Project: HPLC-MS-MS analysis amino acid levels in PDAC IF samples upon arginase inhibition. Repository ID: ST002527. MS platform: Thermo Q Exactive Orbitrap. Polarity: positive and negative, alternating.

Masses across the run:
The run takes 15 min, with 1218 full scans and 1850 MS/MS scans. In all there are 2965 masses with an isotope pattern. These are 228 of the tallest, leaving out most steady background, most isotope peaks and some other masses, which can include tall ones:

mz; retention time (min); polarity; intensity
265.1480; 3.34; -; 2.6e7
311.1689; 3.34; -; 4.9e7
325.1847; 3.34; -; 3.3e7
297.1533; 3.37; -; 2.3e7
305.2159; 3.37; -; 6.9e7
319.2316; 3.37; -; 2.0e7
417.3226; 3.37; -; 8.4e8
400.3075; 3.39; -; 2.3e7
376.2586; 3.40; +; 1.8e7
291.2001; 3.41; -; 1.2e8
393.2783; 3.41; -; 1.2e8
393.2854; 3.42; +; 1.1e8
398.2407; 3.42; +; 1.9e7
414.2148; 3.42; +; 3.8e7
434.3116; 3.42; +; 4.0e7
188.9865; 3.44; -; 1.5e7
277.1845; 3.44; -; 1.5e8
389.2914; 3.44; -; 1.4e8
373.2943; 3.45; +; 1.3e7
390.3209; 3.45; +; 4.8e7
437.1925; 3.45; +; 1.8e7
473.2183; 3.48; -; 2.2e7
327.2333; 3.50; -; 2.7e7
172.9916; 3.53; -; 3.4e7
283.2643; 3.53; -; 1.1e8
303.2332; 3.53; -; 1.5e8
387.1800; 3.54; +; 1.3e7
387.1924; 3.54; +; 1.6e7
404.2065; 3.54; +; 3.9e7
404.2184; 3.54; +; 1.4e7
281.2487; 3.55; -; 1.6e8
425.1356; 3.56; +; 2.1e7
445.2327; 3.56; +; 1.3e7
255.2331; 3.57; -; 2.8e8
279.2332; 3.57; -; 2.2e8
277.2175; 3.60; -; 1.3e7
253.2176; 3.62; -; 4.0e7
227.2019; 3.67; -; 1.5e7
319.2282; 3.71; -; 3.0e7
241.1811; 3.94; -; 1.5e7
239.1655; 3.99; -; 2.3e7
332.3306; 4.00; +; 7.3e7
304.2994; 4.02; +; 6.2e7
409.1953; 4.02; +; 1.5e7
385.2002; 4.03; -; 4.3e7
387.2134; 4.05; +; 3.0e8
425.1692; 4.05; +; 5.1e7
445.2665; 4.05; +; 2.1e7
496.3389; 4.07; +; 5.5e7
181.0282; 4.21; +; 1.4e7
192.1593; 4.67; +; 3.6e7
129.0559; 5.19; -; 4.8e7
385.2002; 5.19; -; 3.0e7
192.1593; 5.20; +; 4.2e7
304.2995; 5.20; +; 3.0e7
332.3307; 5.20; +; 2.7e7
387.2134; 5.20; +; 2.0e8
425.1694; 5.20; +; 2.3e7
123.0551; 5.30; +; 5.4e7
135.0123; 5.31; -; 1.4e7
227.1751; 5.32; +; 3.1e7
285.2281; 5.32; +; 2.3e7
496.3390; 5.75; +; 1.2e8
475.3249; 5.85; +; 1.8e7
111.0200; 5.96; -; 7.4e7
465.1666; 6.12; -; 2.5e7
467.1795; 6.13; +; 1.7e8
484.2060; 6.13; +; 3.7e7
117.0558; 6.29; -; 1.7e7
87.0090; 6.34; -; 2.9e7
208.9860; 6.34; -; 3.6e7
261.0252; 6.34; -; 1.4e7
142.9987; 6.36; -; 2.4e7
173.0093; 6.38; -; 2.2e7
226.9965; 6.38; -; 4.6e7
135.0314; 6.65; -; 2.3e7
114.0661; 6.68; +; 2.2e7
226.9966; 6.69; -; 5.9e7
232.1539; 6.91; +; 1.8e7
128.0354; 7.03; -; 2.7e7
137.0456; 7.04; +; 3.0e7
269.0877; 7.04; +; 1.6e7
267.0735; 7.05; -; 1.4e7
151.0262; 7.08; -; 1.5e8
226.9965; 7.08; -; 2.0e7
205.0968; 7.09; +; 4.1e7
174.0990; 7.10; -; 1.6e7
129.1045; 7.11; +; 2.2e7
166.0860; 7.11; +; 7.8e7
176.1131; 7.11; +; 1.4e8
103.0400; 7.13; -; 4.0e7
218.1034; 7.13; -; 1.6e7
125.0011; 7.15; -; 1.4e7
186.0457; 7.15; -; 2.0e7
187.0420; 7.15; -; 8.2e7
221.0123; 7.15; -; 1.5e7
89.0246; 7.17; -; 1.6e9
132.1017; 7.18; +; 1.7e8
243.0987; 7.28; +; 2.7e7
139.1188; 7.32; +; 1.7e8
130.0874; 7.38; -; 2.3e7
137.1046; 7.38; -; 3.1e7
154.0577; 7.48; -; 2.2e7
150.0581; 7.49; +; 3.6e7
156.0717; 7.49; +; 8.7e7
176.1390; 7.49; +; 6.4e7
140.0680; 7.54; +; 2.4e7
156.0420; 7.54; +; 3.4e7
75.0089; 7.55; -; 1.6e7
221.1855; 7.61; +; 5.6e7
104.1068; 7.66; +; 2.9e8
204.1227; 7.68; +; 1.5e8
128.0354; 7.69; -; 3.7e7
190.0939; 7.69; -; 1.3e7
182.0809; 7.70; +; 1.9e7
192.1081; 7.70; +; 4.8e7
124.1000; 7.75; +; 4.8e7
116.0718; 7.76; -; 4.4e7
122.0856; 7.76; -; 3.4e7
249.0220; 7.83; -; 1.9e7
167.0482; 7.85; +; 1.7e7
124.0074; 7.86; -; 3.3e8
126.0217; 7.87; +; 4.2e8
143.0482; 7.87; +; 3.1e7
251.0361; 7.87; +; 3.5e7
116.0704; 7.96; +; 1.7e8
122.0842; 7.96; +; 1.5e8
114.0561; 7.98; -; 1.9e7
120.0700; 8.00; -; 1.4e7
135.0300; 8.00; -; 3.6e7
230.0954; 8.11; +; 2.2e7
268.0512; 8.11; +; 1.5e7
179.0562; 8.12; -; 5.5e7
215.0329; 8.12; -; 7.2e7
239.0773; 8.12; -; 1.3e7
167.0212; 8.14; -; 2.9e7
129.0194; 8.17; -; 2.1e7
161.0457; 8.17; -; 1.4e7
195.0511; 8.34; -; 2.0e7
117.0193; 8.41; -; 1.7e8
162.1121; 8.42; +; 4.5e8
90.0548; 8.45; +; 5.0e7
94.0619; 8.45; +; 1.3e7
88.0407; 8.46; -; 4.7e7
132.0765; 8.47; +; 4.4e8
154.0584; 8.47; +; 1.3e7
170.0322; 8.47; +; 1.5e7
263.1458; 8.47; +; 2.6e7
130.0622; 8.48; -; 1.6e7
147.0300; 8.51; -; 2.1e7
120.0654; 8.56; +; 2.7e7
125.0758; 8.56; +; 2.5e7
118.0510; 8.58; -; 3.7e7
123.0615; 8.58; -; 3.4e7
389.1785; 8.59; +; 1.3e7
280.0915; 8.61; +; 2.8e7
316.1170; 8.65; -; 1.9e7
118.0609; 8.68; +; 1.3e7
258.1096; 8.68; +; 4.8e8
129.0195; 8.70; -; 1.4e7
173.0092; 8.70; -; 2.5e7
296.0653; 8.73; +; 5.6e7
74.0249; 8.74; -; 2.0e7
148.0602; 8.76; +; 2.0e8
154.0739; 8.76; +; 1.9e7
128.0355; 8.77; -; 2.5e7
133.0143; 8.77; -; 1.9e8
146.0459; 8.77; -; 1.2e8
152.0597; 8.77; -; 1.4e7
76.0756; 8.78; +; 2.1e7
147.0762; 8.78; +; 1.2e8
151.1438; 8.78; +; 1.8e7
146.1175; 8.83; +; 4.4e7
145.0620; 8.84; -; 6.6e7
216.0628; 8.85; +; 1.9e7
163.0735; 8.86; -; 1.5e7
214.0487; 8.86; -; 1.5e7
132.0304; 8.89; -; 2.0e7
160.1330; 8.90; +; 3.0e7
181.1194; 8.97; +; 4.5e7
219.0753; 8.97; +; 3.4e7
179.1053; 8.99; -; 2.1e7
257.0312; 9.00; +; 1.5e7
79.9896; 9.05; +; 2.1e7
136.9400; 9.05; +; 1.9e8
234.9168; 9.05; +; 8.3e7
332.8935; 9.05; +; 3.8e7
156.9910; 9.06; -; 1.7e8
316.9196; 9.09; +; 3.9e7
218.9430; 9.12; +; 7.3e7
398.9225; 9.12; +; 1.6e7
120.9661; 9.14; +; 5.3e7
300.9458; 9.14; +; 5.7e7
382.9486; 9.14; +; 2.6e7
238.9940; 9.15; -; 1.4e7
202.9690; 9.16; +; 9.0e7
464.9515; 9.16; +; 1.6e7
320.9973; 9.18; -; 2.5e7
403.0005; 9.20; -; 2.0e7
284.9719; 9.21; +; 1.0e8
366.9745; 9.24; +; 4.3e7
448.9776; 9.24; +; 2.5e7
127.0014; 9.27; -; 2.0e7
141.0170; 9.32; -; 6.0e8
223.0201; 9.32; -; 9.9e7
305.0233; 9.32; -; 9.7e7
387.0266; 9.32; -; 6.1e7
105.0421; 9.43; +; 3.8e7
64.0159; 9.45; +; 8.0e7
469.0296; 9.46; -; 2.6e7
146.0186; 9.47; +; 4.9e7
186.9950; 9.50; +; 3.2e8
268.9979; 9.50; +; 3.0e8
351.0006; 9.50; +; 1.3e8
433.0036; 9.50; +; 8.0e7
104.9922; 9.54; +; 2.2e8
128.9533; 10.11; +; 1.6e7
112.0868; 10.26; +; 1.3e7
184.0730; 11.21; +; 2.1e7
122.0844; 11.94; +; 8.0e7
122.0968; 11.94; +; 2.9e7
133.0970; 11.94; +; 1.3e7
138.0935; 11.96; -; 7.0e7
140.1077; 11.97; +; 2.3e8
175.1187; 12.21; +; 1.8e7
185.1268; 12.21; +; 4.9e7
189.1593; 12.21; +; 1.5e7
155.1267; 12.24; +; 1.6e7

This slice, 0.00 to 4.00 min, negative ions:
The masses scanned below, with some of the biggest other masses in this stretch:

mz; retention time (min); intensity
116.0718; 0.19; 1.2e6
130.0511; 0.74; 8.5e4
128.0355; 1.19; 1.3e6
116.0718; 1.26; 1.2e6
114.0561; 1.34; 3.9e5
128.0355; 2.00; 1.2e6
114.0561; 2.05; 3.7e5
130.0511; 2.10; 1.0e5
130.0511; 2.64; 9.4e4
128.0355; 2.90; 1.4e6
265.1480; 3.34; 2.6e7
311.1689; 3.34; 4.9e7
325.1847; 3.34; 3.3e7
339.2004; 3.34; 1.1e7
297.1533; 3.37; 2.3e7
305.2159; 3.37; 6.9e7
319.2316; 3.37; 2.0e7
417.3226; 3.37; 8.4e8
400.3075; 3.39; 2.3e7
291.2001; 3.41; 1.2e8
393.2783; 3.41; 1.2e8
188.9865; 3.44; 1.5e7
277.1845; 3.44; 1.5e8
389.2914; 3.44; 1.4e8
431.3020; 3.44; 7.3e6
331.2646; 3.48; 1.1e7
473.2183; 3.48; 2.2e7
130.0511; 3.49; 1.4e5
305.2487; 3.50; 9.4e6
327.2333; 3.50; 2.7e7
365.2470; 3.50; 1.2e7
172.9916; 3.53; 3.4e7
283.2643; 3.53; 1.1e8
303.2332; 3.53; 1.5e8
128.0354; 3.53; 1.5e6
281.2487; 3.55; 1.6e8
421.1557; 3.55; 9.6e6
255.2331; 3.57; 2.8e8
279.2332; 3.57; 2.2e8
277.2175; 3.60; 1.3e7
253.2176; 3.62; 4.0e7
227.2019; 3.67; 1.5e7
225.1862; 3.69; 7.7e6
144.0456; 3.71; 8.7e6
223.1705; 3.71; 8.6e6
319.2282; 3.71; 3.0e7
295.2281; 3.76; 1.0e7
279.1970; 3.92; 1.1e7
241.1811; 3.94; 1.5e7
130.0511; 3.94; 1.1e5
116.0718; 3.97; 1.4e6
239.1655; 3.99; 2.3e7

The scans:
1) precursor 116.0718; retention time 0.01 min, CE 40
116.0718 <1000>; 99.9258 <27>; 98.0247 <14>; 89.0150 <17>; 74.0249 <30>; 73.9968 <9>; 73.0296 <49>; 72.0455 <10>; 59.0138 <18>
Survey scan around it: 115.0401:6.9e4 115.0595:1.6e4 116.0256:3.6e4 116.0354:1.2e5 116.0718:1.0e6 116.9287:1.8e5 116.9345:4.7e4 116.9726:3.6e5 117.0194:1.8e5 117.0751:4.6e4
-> Composition C5H10NO2-; not identified further. Estimated probability 1.00. Class: Carboxylic acids and derivatives.
Assigned peaks:
- 59.0138: C2H3O2- loss of C3H7N
- 72.0455: C3H6NO- loss of C2H4O
- 73.0296: C3H5O2- loss of C2H5N
- 74.0249: C2H4NO2- loss of C3H6
- 116.0718: precursor

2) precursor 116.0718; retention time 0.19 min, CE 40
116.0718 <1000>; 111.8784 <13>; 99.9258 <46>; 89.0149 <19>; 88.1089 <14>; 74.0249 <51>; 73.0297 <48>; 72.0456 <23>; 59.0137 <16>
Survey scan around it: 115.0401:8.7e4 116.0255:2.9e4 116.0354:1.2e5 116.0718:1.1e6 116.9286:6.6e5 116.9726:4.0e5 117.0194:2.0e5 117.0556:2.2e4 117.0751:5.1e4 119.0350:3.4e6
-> Composition C5H10NO2-; not identified further. Estimated probability 1.00. Class: Carboxylic acids and derivatives.
Assigned peaks:
- 59.0137: C2H3O2- loss of C3H7N
- 72.0456: C3H6NO- loss of C2H4O
- 73.0297: C3H5O2- loss of C2H5N
- 74.0249: C2H4NO2- loss of C3H6
- 116.0718: precursor

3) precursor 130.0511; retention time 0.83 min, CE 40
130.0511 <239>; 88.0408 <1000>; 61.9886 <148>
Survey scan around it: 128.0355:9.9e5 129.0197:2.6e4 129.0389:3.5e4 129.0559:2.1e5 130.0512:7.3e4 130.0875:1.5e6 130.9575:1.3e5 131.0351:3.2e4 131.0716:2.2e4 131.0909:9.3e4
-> Composition C5H8NO3-; not identified further. Estimated probability 0.99. Class: Carboxylic acids and derivatives.
Assigned peaks:
- 88.0408: C3H6NO2- loss of C2H2O
- 130.0511: precursor

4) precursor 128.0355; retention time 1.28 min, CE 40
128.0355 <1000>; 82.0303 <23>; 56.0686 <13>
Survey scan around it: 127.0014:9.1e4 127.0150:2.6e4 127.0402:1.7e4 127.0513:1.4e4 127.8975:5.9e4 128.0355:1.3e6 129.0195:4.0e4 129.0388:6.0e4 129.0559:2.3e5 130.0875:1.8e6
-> Composition C5H6NO3-; not identified further. Estimated probability 0.98.
Assigned peaks:
- 82.0303: C4H4NO- loss of CH2O2
- 128.0355: precursor

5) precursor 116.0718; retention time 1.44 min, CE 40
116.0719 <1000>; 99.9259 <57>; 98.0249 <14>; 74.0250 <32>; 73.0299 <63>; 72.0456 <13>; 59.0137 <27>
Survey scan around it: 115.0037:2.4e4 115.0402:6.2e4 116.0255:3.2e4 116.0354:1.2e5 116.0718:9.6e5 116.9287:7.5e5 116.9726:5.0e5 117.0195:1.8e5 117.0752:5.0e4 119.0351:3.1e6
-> Composition C5H10NO2-; not identified further. Estimated probability 1.00. Class: Carboxylic acids and derivatives.
Assigned peaks:
- 59.0137: C2H3O2- loss of C3H7N
- 72.0456: C3H6NO- loss of C2H4O
- 73.0299: C3H5O2- loss of C2H5N
- 74.0250: C2H4NO2- loss of C3H6
- 116.0719: precursor

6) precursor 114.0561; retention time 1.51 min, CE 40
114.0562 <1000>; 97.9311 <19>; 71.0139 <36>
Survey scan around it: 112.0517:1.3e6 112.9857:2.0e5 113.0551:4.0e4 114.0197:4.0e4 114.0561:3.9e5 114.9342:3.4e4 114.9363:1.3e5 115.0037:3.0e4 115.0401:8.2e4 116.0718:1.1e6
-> Likely formula C5H9NO2 ([M-H]-, ion C5H8NO2-). Estimated probability 0.98.
Assigned peaks:
- 71.0139: C3H3O2- loss of C2H5N
- 114.0562: precursor
Structure candidates for C5H9NO2 [M-H]-, most likely first:
- 0.14 1-methylazetidine-2-carboxylic acid, CN1CCC1C(=O)O
- 0.06 2-(ethenylamino)propanoic acid, C=CNC(C)C(=O)O
- 0.05 3-aminocyclobutane-1-carboxylic acid, NC1CC(C(=O)O)C1
- 0.05 2-aminocyclobutane-1-carboxylic acid, NC1CCC1C(=O)O
- 0.05 4-methylazetidine-2-carboxylic acid, CC1CC(C(=O)O)N1
- 0.65 not listed

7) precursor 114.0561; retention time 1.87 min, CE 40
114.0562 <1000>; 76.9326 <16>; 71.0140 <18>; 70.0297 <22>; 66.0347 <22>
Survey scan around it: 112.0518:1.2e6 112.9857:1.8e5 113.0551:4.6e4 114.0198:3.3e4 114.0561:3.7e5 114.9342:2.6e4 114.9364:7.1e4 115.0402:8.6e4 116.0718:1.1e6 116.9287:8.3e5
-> Composition C5H8NO2-; not identified further. Estimated probability 0.93.
Assigned peaks:
- 66.0347: C4H4N- loss of CH4O2
- 70.0297: C3H4NO- loss of C2H4O
- 71.0140: C3H3O2- loss of C2H5N
- 114.0562: precursor

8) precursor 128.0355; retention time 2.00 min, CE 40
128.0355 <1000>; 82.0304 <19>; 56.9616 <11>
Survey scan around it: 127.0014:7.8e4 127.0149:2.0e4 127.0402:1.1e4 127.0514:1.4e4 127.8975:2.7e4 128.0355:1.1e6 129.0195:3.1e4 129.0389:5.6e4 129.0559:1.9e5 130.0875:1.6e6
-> Composition C5H6NO3-; not identified further. Estimated probability 0.92.
Assigned peaks:
- 82.0304: C4H4NO- loss of CH2O2
- 128.0355: precursor

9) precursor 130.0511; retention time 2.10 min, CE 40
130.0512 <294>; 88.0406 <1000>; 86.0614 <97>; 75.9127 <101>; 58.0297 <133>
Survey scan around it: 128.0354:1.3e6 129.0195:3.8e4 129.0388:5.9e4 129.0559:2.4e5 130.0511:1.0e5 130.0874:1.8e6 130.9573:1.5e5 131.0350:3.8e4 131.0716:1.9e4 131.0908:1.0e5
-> Composition C5H8NO3-; not identified further. Estimated probability 1.00. Class: Carboxylic acids and derivatives.
Assigned peaks:
- 58.0297: C2H4NO- loss of C3H4O2
- 86.0614: C4H8NO- loss of CO2
- 88.0406: C3H6NO2- loss of C2H2O
- 130.0512: precursor

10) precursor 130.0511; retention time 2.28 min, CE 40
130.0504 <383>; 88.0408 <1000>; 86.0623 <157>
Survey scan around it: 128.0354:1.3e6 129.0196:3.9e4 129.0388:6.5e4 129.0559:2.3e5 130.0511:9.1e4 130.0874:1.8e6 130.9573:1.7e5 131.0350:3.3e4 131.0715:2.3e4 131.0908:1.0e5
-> Composition C5H8NO3-; not identified further. Estimated probability 1.00. Class: Carboxylic acids and derivatives.
Assigned peaks:
- 88.0408: C3H6NO2- loss of C2H2O
- 130.0504: precursor

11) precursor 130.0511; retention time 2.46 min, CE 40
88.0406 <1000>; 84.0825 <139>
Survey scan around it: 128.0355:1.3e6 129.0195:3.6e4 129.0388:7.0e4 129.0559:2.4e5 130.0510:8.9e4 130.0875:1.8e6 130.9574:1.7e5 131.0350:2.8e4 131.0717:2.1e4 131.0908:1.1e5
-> Composition C5H8NO3-; not identified further. Estimated probability 0.99. Class: Carboxylic acids and derivatives.
Assigned peaks:
- 88.0406: C3H6NO2- loss of C2H2O

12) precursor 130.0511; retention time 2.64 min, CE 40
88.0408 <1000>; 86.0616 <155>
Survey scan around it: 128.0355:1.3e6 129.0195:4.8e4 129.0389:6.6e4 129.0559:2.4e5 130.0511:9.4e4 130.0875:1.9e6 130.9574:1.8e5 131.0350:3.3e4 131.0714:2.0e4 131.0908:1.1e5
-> Composition C5H8NO3-; not identified further. Estimated probability 1.00. Class: Carboxylic acids and derivatives.
Assigned peaks:
- 86.0616: C4H8NO- loss of CO2
- 88.0408: C3H6NO2- loss of C2H2O

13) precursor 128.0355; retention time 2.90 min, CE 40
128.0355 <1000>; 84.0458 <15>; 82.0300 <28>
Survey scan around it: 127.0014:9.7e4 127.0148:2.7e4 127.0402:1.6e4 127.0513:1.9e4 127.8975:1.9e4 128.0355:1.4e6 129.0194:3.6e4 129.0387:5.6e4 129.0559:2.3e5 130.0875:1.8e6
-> Composition C5H6NO3-; not identified further. Estimated probability 1.00.
Assigned peaks:
- 82.0300: C4H4NO- loss of CH2O2
- 84.0458: C4H6NO- loss of CO2
- 128.0355: precursor

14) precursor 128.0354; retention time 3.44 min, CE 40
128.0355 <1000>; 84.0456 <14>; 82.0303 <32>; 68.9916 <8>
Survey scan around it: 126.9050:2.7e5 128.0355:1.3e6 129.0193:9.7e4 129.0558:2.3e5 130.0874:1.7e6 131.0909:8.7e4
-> Composition C5H6NO3-; not identified further. Estimated probability 1.00. Class: Carboxylic acids and derivatives.
Assigned peaks:
- 82.0303: C4H4NO- loss of CH2O2
- 84.0456: C4H6NO- loss of CO2
- 128.0355: precursor

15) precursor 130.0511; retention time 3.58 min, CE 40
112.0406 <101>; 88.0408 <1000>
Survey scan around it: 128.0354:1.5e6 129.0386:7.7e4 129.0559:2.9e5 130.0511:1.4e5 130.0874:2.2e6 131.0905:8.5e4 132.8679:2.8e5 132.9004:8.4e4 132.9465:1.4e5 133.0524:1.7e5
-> Composition C5H8NO3-; not identified further. Estimated probability 0.99. Class: Carboxylic acids and derivatives.
Assigned peaks:
- 88.0408: C3H6NO2- loss of C2H2O
- 112.0406: C5H6NO2- loss of H2O

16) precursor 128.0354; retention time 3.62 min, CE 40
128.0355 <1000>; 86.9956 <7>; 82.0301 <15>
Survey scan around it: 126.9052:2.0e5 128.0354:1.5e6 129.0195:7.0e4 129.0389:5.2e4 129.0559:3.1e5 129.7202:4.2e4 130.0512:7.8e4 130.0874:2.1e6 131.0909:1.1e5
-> Composition C5H6NO3-; not identified further. Estimated probability 0.94.
Assigned peaks:
- 82.0301: C4H4NO- loss of CH2O2
- 128.0355: precursor

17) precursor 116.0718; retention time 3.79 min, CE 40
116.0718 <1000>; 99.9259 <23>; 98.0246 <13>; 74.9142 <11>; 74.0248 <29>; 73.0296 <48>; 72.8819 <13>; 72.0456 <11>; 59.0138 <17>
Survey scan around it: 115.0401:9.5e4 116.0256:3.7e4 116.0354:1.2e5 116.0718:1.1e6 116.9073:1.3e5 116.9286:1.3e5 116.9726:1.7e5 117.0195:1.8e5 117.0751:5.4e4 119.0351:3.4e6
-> Composition C5H10NO2-; not identified further. Estimated probability 1.00. Class: Carboxylic acids and derivatives.
Assigned peaks:
- 59.0138: C2H3O2- loss of C3H7N
- 72.0456: C3H6NO- loss of C2H4O
- 73.0296: C3H5O2- loss of C2H5N
- 74.0248: C2H4NO2- loss of C3H6
- 116.0718: precursor

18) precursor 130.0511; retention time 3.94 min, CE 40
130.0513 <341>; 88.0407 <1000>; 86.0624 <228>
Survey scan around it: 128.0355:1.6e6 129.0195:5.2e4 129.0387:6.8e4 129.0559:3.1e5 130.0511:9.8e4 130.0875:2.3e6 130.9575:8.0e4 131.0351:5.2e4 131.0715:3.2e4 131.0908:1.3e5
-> Composition C5H8NO3-; not identified further. Estimated probability 1.00. Class: Carboxylic acids and derivatives.
Assigned peaks:
- 88.0407: C3H6NO2- loss of C2H2O
- 130.0513: precursor

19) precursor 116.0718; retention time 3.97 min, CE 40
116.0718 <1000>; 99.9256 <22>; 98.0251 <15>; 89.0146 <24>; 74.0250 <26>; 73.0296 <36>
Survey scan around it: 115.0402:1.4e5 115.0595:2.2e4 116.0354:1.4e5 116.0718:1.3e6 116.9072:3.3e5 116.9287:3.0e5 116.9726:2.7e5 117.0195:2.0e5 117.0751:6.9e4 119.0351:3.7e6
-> Composition C5H10NO2-; not identified further. Estimated probability 0.95. Class: Carboxylic acids and derivatives.
Assigned peaks:
- 73.0296: C3H5O2- loss of C2H5N
- 74.0250: C2H4NO2- loss of C3H6
- 116.0718: precursor

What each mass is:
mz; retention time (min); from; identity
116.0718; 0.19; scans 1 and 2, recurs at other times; C5H10NO2- (perhaps background, or a peak's tail)
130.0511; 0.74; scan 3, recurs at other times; C5H8NO3- (perhaps background, or a peak's tail)
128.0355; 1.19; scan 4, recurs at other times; C5H6NO3- (perhaps background, or a peak's tail)
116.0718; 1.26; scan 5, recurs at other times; C5H10NO2- (perhaps background, or a peak's tail)
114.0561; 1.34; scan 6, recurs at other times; probably C5H9NO2 [M-H]- (perhaps background, or a peak's tail)
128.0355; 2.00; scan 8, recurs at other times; C5H6NO3- (perhaps background, or a peak's tail)
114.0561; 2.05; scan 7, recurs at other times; C5H8NO2- (perhaps background, or a peak's tail)
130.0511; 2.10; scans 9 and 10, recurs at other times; C5H8NO3- (perhaps background, or a peak's tail)
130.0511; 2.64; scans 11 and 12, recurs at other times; C5H8NO3- (perhaps background, or a peak's tail)
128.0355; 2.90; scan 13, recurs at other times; C5H6NO3- (perhaps background, or a peak's tail)
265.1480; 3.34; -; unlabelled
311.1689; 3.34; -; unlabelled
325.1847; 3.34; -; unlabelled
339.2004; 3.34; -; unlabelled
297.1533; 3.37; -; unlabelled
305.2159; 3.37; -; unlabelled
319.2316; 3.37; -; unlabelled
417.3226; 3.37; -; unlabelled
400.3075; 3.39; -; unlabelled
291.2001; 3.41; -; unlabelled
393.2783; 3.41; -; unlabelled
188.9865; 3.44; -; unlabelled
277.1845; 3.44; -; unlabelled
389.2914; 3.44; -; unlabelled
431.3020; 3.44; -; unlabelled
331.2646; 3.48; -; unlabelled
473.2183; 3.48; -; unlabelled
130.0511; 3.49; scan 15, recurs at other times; C5H8NO3- (perhaps background, or a peak's tail)
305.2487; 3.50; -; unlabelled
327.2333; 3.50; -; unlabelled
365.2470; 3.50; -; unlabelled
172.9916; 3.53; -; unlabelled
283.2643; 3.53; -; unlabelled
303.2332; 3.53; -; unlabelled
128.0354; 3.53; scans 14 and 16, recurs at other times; C5H6NO3- (perhaps background, or a peak's tail)
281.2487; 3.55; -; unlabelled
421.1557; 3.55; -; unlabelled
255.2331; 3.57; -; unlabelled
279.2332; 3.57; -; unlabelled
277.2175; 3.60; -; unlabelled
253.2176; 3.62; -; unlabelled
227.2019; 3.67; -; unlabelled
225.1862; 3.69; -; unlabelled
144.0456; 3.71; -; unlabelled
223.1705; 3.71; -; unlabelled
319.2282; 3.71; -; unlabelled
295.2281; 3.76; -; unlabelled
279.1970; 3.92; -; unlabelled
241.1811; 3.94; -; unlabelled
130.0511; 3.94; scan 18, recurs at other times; C5H8NO3- (perhaps background, or a peak's tail)
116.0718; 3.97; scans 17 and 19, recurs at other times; C5H10NO2- (perhaps background, or a peak's tail)
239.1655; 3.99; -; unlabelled